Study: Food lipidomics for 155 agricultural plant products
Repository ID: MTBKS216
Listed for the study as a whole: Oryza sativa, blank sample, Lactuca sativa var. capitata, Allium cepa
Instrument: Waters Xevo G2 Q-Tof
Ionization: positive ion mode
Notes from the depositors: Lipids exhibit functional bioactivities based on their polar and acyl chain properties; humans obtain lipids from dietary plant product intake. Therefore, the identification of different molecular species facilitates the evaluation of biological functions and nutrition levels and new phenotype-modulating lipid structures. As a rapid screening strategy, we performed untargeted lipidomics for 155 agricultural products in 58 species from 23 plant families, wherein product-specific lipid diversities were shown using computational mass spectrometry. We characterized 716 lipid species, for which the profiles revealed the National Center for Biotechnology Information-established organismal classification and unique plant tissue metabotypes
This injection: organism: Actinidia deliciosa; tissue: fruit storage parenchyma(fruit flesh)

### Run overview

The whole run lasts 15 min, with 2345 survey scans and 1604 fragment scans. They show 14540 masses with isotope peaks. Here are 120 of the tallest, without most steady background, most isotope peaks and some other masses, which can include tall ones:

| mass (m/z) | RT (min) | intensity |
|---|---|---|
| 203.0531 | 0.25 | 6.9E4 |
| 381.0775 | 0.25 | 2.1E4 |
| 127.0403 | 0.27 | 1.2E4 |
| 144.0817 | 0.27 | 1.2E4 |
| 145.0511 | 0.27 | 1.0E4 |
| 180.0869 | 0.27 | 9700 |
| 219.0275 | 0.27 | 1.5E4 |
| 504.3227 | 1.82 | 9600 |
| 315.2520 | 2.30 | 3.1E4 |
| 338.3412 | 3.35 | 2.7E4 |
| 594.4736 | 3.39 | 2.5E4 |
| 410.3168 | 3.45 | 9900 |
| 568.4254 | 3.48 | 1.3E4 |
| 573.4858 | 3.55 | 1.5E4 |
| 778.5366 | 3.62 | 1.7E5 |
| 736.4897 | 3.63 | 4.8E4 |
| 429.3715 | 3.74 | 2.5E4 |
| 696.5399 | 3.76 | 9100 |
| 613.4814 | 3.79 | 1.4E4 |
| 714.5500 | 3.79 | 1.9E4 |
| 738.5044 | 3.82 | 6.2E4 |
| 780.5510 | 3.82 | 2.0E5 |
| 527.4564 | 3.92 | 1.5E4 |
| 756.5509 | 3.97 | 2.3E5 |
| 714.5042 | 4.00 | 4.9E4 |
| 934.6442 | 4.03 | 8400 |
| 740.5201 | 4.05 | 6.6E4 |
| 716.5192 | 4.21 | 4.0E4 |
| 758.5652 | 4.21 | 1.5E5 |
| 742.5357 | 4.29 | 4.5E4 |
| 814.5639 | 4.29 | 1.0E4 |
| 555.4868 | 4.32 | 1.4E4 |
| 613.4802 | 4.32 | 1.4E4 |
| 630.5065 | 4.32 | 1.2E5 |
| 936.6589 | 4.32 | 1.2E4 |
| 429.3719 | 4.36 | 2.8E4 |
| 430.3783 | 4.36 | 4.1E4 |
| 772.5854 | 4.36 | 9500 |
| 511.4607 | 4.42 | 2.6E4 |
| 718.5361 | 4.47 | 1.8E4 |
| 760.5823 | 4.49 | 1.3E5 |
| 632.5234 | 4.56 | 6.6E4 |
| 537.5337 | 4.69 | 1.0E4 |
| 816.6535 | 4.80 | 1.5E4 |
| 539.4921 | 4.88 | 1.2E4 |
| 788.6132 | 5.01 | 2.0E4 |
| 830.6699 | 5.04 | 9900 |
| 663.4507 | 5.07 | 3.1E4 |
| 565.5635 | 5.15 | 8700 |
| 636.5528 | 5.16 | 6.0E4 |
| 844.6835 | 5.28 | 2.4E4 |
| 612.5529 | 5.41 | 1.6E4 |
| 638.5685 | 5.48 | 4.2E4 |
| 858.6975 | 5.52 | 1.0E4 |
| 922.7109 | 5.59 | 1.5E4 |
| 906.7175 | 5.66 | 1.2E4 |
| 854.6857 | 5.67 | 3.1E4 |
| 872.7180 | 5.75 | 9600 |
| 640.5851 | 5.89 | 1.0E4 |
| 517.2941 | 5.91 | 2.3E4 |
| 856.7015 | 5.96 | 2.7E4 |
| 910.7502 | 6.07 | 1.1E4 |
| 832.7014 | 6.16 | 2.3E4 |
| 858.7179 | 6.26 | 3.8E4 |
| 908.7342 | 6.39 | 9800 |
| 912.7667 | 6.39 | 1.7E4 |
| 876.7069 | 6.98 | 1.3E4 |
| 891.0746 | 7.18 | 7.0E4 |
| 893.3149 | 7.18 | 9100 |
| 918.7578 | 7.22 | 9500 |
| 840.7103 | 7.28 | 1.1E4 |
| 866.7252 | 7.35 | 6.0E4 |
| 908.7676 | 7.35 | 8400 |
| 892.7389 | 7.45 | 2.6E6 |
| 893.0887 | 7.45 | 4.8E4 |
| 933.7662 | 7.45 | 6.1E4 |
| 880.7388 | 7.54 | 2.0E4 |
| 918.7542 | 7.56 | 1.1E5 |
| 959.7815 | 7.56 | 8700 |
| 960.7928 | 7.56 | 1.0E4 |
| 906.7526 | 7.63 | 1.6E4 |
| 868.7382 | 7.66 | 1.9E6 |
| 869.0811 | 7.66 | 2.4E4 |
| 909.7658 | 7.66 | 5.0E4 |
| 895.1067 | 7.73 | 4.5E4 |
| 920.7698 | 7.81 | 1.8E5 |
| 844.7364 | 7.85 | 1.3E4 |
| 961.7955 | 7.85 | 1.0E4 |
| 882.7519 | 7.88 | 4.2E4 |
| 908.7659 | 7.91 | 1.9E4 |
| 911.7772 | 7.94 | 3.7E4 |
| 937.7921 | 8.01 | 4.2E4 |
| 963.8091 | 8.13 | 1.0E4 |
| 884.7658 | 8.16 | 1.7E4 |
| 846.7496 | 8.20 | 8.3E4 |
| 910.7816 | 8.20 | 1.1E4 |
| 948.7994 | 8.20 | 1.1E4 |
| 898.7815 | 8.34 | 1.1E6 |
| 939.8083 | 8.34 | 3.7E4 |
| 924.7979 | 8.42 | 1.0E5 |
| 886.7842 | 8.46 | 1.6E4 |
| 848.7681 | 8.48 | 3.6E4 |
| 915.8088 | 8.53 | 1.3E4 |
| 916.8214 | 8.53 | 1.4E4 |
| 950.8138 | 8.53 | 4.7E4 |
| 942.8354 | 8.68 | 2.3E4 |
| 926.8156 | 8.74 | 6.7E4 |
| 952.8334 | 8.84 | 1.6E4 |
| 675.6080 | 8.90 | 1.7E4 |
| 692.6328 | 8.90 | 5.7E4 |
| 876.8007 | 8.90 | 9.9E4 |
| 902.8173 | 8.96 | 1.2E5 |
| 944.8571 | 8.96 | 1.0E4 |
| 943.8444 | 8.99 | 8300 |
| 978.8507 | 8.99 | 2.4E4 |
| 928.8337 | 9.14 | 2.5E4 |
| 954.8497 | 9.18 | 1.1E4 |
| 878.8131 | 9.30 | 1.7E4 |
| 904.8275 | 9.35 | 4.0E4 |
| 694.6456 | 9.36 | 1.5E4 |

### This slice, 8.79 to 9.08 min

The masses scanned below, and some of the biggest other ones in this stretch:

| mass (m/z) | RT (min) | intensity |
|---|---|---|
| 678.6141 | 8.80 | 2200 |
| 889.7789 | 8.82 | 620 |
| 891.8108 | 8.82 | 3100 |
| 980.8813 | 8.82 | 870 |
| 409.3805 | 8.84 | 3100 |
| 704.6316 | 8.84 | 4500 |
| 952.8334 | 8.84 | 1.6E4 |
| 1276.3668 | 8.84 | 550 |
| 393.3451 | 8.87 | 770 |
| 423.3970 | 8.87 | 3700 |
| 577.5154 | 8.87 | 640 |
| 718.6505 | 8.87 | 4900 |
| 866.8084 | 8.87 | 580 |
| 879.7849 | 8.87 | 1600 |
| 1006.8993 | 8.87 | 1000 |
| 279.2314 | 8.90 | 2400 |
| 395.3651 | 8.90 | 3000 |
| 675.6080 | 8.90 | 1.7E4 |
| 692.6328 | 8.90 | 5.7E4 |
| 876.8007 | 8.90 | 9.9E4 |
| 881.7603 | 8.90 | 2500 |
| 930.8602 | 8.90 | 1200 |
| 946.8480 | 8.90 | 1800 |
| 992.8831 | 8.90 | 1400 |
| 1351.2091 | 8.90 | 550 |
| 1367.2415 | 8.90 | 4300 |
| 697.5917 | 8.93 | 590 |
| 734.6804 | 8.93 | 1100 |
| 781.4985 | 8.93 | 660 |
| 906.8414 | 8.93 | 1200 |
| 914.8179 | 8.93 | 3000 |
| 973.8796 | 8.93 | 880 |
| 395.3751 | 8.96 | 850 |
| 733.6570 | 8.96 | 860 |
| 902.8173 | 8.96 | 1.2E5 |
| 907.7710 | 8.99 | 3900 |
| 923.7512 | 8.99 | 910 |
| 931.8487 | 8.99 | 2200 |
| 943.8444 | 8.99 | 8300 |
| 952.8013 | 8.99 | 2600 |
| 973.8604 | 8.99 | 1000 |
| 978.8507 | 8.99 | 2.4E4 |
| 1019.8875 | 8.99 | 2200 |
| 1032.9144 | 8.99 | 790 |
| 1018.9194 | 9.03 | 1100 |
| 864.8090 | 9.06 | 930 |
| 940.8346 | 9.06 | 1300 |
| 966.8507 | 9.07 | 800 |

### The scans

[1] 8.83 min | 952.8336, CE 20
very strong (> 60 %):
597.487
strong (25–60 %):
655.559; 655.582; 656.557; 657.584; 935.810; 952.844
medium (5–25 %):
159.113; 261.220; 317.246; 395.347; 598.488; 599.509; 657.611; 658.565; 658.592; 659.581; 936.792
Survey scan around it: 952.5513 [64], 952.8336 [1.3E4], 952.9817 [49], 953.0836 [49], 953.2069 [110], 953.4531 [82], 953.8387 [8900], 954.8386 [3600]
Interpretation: Ion formula C61H110NO6+; adduct and structure open. (p = 0.97). Class: Glycerolipids.
Fragment ions:
952.844 = precursor
936.792 = C60H106NO6+ loss of CH4
935.810 = C61H107O6+ loss of NH3
658.592 = C39H80NO6+
657.611 = C44H81O3+
657.584 = C43H77O4+
656.557 = C42H74NO4+
655.582 = C40H79O6+
655.559 = C43H75O4+
599.509 = C39H67O4+
597.487 = C39H65O4+
317.246 = C21H33O2+
261.220 = C18H29O+

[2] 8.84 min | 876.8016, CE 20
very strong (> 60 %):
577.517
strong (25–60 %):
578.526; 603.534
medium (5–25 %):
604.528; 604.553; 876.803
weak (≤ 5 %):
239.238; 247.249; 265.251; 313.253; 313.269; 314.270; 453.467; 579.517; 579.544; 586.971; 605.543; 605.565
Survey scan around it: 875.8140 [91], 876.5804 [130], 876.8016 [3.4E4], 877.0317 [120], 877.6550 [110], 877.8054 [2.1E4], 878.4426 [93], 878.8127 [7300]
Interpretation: Lipid: TG 52:2 (C55H102O6, [M+NH4]+). Sum composition; the individual chains are not resolved.
Fragment ions:
876.803 = precursor
604.553 = C35H74NO6+
604.528 = C38H70NO4+
603.534 = C39H71O4+
577.517 = C37H69O4+

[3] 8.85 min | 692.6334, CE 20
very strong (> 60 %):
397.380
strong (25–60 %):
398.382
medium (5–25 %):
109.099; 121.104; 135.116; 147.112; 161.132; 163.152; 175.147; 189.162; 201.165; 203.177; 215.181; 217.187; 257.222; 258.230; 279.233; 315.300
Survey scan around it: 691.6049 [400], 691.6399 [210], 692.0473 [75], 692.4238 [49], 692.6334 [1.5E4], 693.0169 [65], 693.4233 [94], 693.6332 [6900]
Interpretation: Ion formula C47H82NO2+; adduct and structure open. (p = 0.93).
Fragment ions:
397.380 = C29H49+
279.233 = C18H31O2+
215.181 = C16H23+
201.165 = C15H21+
189.162 = C14H21+
175.147 = C13H19+
161.132 = C12H17+

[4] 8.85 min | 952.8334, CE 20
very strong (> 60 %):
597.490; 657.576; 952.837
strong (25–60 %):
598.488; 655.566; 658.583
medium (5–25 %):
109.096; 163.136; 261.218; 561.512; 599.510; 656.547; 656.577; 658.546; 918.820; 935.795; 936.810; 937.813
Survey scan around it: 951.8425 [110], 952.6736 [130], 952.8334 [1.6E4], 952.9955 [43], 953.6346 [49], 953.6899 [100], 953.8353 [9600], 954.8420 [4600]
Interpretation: Ion formula C61H110NO6+; adduct and structure open. (p = 1.00). Class: Glycerolipids.
Fragment ions:
952.837 = precursor
936.810 = C60H106NO6+ loss of CH4
658.546 = C41H72NO5+
657.576 = C43H77O4+
656.577 = C39H78NO6+
655.566 = C43H75O4+
598.488 = C38H64NO4+
597.490 = C39H65O4+
561.512 = C33H69O6+

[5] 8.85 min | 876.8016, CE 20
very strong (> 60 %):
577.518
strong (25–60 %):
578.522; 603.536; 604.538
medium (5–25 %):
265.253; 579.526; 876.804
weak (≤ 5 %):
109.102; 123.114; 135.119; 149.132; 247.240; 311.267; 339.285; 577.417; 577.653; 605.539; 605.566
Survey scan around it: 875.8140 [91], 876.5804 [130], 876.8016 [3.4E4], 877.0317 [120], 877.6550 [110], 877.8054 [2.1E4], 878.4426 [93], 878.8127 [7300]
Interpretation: Level 3: TG 52:2 | C55H102O6 | [M+NH4]+.
Fragment ions:
876.804 = precursor
603.536 = C39H71O4+
577.518 = C37H69O4+
265.253 = C18H33O+

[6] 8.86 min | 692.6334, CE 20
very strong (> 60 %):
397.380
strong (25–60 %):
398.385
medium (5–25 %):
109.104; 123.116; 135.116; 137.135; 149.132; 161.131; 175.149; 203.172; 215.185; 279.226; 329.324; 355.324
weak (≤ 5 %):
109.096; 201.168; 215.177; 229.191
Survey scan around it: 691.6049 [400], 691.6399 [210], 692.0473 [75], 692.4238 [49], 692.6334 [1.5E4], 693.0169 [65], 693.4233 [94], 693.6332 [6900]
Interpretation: [M+NH4]+ of C47H78O2; probably SE 29:1/18:3, CCC=CCC=CCC=CCCCCCCCC(=O)OC1CCC2(C)C(=CCC3C2CCC2(C)C(C(C)CCC(CC)C(C)C)CCC32)C1 or a near isomer. (p = 0.84). Class: Steroids and steroid derivatives. A better scan would help confirm this.
Fragment ions:
397.380 = C29H49+
175.149 = C13H19+
161.131 = C12H17+
149.132 = C11H17+
123.116 = C9H15+
Structure candidates for C47H78O2 [M+NH4]+, most likely first:
SE 29:1/18:3, CCC=CCC=CCC=CCCCCCCCC(=O)OC1CCC2(C)C(=CCC3C2CCC2(C)C(C(C)CCC(CC)C(C)C)CCC32)C1 40%
CCCCCC=CCC=CCC=CCCCCC(=O)OC1CCC2(C)C(=CCC3C2CCC2(C)C(C(C)CCC(CC)C(C)C)CCC32)C1 12%
CCC=CCC=CCC=CCCCCCCCCC(=O)OC1CCC2(C)C(=CCC3C2CCC2(C)C(C(C)CCC(C)C(C)C)CCC32)C1 7%
CCCCCCCCCC=CC=CCCCCCC(=O)OC1CCC2(C)C(=CCC3C2CCC2(C)C(C(C)C=CC(C)C(C)C)CCC32)C1 3%
none of these 38%

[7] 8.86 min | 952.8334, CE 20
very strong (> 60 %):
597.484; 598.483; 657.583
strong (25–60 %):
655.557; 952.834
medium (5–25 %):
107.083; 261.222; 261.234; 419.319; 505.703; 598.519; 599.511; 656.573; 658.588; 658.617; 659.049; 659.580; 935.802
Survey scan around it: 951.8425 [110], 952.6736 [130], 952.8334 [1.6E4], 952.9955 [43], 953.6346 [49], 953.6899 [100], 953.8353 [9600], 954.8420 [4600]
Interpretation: Ion formula C61H110NO6+; adduct and structure open. (p = 1.00).
Fragment ions:
952.834 = precursor
935.802 = C61H107O6+ loss of NH3
658.617 = C43H80NO3+
657.583 = C43H77O4+
598.519 = C39H68NO3+
598.483 = C38H64NO4+
597.484 = C39H65O4+
261.222 = C18H29O+

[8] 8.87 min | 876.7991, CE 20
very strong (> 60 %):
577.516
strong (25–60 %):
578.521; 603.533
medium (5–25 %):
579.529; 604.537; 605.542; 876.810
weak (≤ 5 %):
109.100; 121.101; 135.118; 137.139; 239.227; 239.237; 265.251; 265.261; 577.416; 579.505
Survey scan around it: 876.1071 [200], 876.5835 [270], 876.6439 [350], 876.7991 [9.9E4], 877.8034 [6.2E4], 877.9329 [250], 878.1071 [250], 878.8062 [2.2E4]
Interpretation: Level 3: TG 52:2 | C55H102O6 | [M+NH4]+.
Fragment ions:
876.810 = precursor
603.533 = C39H71O4+
579.529 = C37H71O4+
577.516 = C37H69O4+

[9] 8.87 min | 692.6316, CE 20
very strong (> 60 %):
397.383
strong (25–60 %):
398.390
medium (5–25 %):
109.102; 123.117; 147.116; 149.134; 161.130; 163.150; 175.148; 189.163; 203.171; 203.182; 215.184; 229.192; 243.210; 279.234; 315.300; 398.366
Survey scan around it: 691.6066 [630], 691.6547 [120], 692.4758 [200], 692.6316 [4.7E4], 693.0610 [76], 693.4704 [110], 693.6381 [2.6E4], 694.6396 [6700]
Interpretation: Likely formula C47H78O2 ([M+NH4]+, ion C47H82NO2+). (p = 0.93).
Fragment ions:
397.383 = C29H49+
279.234 = C18H31O2+
243.210 = C18H27+
189.163 = C14H21+
175.148 = C13H19+
149.134 = C11H17+
147.116 = C11H15+
123.117 = C9H15+
109.102 = C8H13+
Structure candidates for C47H78O2 [M+NH4]+, most likely first:
CCCCCC=CCC=CCC=CCCCCC(=O)OC1CCC2(C)C(=CCC3C2CCC2(C)C(C(C)CCC(CC)C(C)C)CCC32)C1 46%
none of these 54%

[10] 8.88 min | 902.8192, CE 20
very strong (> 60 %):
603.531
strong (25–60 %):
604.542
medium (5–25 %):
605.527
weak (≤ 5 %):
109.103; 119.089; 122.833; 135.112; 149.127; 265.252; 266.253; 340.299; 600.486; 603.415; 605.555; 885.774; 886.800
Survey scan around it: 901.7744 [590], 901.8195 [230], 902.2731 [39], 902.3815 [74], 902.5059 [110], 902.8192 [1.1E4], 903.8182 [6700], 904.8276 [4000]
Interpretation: [M+NH4]+ of TG 54:3, C57H104O6 (rule-based lipid annotation).
Fragment ions:
605.555 = C39H73O4+
603.531 = C39H71O4+

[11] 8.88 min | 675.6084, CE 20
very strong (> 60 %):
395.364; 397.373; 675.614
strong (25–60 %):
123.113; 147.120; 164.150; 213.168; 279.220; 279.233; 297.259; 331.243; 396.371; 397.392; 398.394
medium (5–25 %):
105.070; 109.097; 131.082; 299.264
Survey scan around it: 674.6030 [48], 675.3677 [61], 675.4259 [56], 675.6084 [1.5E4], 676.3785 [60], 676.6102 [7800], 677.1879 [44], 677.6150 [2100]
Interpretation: Ion formula probably C47H79O2+. Another ion of the same compound would help confirm this.

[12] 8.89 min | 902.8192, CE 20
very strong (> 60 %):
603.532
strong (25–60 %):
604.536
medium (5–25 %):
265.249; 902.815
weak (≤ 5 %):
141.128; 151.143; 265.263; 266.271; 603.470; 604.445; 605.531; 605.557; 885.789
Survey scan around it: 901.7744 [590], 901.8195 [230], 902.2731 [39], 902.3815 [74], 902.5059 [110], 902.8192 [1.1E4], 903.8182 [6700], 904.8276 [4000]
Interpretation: Ion formula C57H108NO6+; adduct and structure open. (p = 1.00). Class: Glycerolipids.
Fragment ions:
902.815 = precursor
603.532 = C39H71O4+

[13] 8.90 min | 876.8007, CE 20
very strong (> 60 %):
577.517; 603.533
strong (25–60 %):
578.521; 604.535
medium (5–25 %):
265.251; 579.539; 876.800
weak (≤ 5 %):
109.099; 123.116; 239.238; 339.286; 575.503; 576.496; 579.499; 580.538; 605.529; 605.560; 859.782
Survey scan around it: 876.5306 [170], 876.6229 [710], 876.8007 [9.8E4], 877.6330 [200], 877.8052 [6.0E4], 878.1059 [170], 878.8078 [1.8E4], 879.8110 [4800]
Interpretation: Ion formula C55H106NO6+; adduct and structure open. (p = 0.99).
Fragment ions:
876.800 = precursor
603.533 = C39H71O4+
579.539 = C37H71O4+
577.517 = C37H69O4+
265.251 = C18H33O+

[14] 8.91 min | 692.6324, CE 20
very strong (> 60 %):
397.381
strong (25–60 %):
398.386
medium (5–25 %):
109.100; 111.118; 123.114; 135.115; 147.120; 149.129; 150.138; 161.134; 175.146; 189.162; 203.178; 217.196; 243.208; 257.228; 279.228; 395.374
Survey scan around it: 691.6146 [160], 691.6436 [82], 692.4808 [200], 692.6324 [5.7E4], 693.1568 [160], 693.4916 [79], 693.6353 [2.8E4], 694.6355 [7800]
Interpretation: Likely formula C47H78O2 ([M+NH4]+, ion C47H82NO2+). (p = 0.92). Class: Steroids and steroid derivatives.
Fragment ions:
397.381 = C29H49+
257.228 = C19H29+
217.196 = C16H25+
203.178 = C15H23+
189.162 = C14H21+
161.134 = C12H17+
111.118 = C8H15+
109.100 = C8H13+
Structure candidates for C47H78O2 [M+NH4]+, most likely first:
CCCCCC=CCC=CCC=CCCCCC(=O)OC1CCC2(C)C(=CCC3C2CCC2(C)C(C(C)CCC(CC)C(C)C)CCC32)C1 46%
none of these 54%

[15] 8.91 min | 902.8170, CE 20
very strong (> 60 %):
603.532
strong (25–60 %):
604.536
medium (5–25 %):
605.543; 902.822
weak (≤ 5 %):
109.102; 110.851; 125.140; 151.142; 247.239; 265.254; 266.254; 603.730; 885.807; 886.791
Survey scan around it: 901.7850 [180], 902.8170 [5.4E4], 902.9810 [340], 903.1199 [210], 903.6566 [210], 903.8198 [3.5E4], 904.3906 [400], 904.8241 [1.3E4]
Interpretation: Ion formula C57H108NO6+; adduct and structure open. (p = 1.00).
Fragment ions:
902.822 = precursor
603.532 = C39H71O4+
265.254 = C18H33O+

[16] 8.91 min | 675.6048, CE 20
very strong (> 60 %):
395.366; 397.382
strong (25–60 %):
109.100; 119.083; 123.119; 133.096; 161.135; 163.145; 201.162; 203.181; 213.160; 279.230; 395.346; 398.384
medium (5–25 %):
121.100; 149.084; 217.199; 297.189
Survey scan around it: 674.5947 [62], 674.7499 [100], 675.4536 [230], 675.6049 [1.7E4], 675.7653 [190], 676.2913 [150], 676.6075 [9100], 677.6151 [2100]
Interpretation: Ion formula C47H79O2+; adduct and structure open. Another ion of the same compound would help confirm this.

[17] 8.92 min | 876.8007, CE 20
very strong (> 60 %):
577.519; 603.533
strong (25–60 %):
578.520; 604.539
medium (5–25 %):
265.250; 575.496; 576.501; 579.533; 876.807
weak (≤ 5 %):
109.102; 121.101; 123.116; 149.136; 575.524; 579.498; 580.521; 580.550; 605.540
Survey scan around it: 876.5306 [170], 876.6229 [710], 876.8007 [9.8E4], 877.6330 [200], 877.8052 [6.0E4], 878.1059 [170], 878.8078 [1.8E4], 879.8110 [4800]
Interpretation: Ion formula C55H106NO6+; adduct and structure open. (p = 0.99).
Fragment ions:
876.807 = precursor
603.533 = C39H71O4+
579.533 = C37H71O4+
577.519 = C37H69O4+
576.501 = C36H66NO4+
265.250 = C18H33O+

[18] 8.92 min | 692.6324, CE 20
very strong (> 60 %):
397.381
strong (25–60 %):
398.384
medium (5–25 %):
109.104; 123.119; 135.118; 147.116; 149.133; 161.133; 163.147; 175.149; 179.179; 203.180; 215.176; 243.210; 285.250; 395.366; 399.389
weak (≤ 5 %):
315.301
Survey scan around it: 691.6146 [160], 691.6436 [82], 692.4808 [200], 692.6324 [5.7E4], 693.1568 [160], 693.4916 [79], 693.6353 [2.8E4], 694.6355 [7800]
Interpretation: Likely formula C47H78O2 ([M+NH4]+, ion C47H82NO2+). (p = 0.94).
Fragment ions:
397.381 = C29H49+
395.366 = C29H47+
315.301 = C23H39+
243.210 = C18H27+
203.180 = C15H23+
179.179 = C13H23+
175.149 = C13H19+
163.147 = C12H19+
161.133 = C12H17+
149.133 = C11H17+
147.116 = C11H15+
Structure candidates for C47H78O2 [M+NH4]+, most likely first:
CCCCCC=CCC=CCC=CCCCCC(=O)OC1CCC2(C)C(=CCC3C2CCC2(C)C(C(C)CCC(CC)C(C)C)CCC32)C1 46%
none of these 54%

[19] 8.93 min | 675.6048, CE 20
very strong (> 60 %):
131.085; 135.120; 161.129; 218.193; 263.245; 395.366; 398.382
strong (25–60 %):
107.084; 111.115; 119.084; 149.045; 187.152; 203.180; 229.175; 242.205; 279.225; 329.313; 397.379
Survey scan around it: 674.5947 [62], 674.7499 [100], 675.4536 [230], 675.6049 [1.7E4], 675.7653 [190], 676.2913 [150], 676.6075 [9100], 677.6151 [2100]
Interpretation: Ion formula C47H79O2+; adduct and structure open. Another ion of the same compound would help confirm this. Much of the strong signal is not assigned to this ion.

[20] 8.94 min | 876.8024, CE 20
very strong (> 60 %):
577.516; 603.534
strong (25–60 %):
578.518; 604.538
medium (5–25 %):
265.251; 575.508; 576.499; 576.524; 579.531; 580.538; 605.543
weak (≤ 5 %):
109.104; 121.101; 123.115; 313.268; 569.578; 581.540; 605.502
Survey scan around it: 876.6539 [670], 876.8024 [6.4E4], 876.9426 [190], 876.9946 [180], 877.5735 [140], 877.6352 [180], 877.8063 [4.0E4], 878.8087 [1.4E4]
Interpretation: Ion formula C55H106NO6+; adduct and structure open. (p = 0.99).
Fragment ions:
603.534 = C39H71O4+
579.531 = C37H71O4+
577.516 = C37H69O4+
576.524 = C33H70NO6+
576.499 = C36H66NO4+
575.508 = C37H67O4+
265.251 = C18H33O+

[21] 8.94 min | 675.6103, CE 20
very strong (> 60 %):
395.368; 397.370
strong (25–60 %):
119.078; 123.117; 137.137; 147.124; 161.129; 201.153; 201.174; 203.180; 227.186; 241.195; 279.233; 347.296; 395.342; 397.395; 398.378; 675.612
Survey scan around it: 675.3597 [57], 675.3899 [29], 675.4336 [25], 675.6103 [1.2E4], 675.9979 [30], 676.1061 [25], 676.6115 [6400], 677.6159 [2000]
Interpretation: Ion formula C47H79O2+; adduct and structure open. Another ion of the same compound would help confirm this. Much of the strong signal is not assigned to this ion.

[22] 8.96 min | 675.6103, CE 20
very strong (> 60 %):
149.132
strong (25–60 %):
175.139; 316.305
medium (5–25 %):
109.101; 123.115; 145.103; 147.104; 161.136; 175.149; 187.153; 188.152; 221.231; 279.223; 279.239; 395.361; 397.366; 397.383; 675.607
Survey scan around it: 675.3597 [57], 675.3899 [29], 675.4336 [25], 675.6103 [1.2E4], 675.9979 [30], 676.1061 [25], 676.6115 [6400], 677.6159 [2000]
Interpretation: Ion formula probably C47H79O2+. Another ion of the same compound would help confirm this. Much of the strong signal is not assigned to this ion.

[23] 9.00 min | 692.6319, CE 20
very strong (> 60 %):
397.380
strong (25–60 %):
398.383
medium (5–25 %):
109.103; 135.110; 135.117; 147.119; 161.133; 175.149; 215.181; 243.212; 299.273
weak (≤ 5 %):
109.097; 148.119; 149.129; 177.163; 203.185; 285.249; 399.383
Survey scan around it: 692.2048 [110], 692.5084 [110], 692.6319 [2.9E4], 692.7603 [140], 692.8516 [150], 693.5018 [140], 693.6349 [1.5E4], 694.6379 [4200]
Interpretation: [M+NH4]+ of C47H78O2; probably SE 29:1/18:3, CCC=CCC=CCC=CCCCCCCCC(=O)OC1CCC2(C)C(=CCC3C2CCC2(C)C(C(C)CCC(CC)C(C)C)CCC32)C1 or a near isomer. (p = 0.76).
Fragment ions:
397.380 = C29H49+
299.273 = C22H35+
243.212 = C18H27+
215.181 = C16H23+
177.163 = C13H21+
175.149 = C13H19+
161.133 = C12H17+
Structure candidates for C47H78O2 [M+NH4]+, most likely first:
SE 29:1/18:3, CCC=CCC=CCC=CCCCCCCCC(=O)OC1CCC2(C)C(=CCC3C2CCC2(C)C(C(C)CCC(CC)C(C)C)CCC32)C1 37%
CCCCCC=CCC=CCC=CCCCCC(=O)OC1CCC2(C)C(=CCC3C2CCC2(C)C(C(C)CCC(CC)C(C)C)CCC32)C1 19%
CCC=CCC=CCC=CCCCCCCCCC(=O)OC1CCC2(C)C(=CCC3C2CCC2(C)C(C(C)CCC(C)C(C)C)CCC32)C1 10%
CC=C(CCC(C)C1CCC2C3CC=C4CC(OC(=O)CCCCCCCC=CCC=CCCCCC)CCC4(C)C3CCC12C)C(C)C 3%
none of these 31%

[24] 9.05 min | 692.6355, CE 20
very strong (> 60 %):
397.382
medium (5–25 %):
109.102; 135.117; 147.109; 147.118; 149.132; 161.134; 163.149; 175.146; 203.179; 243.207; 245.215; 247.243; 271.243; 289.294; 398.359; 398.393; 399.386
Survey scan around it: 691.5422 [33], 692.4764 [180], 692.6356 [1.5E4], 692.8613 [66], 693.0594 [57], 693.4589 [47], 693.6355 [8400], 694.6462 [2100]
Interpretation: Likely the lipid CE 20:3 (C47H78O2, [M+NH4]+). (p = 0.76).
Fragment ions:
397.382 = C29H49+
271.243 = C20H31+
247.243 = C18H31+
203.179 = C15H23+
163.149 = C12H19+
161.134 = C12H17+
149.132 = C11H17+
147.118 = C11H15+
109.102 = C8H13+

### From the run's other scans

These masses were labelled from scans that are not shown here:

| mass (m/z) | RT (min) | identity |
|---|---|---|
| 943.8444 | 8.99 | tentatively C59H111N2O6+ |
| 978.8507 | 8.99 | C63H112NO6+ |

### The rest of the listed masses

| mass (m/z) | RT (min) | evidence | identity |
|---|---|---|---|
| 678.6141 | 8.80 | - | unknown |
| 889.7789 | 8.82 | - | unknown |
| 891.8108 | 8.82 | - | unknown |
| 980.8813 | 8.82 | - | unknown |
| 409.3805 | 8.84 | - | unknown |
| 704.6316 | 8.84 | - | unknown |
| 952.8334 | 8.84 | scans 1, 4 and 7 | C61H110NO6+ |
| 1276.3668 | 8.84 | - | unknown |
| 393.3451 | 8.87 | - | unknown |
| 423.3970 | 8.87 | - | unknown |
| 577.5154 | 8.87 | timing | probably an in-source fragment of the molecule that gives 876.8007 (TG 52:2) |
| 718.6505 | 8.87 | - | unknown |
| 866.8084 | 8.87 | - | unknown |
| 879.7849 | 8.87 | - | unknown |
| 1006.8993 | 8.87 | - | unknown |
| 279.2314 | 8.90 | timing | probably an in-source fragment of the molecule that gives 692.6328 (likely SE 29:1/18:3 or an isomer) |
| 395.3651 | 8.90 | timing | probably an in-source fragment of the molecule that gives 675.6080 (tentatively C47H78O2) |
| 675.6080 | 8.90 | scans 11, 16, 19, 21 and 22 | tentatively C47H79O2+, which with 395.3651 fits [M+H]+ of C47H78O2 |
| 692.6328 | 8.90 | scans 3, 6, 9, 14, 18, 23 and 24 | likely SE 29:1/18:3 or an isomer, C47H78O2 [M+NH4]+ |
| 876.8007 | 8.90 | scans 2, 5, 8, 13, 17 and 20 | TG 52:2, C55H102O6 [M+NH4]+ |
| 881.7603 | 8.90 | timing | probably [M+Na]+ of the molecule that gives 876.8007 (TG 52:2) |
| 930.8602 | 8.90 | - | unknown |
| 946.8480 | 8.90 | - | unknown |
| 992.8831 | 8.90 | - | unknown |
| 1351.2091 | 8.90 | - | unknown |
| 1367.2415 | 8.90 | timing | probably [2M+NH4]+ of the molecule that gives 692.6328 (likely SE 29:1/18:3 or an isomer) |
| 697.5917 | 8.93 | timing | probably [M+Na]+ of the molecule that gives 692.6328 (likely SE 29:1/18:3 or an isomer) |
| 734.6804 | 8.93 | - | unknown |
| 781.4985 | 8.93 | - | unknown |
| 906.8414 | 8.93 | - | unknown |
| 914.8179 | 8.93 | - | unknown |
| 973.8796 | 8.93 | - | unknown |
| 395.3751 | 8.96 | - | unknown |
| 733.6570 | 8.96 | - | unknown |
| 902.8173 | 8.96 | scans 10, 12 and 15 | TG 54:3, C57H104O6 [M+NH4]+ |
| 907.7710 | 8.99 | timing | probably [M+Na]+ of the molecule that gives 902.8173 (TG 54:3) |
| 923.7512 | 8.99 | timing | probably [M+K]+ of the molecule that gives 902.8173 (TG 54:3) |
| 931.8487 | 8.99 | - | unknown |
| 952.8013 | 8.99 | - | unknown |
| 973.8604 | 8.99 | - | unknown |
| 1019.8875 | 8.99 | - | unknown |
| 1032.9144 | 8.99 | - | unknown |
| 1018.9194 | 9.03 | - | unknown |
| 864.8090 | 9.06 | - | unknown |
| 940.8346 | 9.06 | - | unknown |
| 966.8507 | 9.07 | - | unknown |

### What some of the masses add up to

- At 8.90 min, 3 masses probably come from one molecule, TG 52:2 (C55H102O6): 876.8007 [M+NH4]+, 881.7603 [M+Na]+ and 577.5154 fragment.
- At 8.90 min, 4 masses probably come from one molecule, likely SE 29:1/18:3 or an isomer (C47H78O2): 692.6328 [M+NH4]+, 697.5917 [M+Na]+, 1367.2415 [2M+NH4]+ and 279.2314 fragment.
- At 8.90 min, 2 masses probably come from one molecule, C47H78O2: 675.6080 [M+H]+ and 395.3651 fragment.
- At 8.96 min, 3 masses probably come from one molecule, TG 54:3 (C57H104O6): 902.8173 [M+NH4]+, 907.7710 [M+Na]+ and 923.7512 [M+K]+.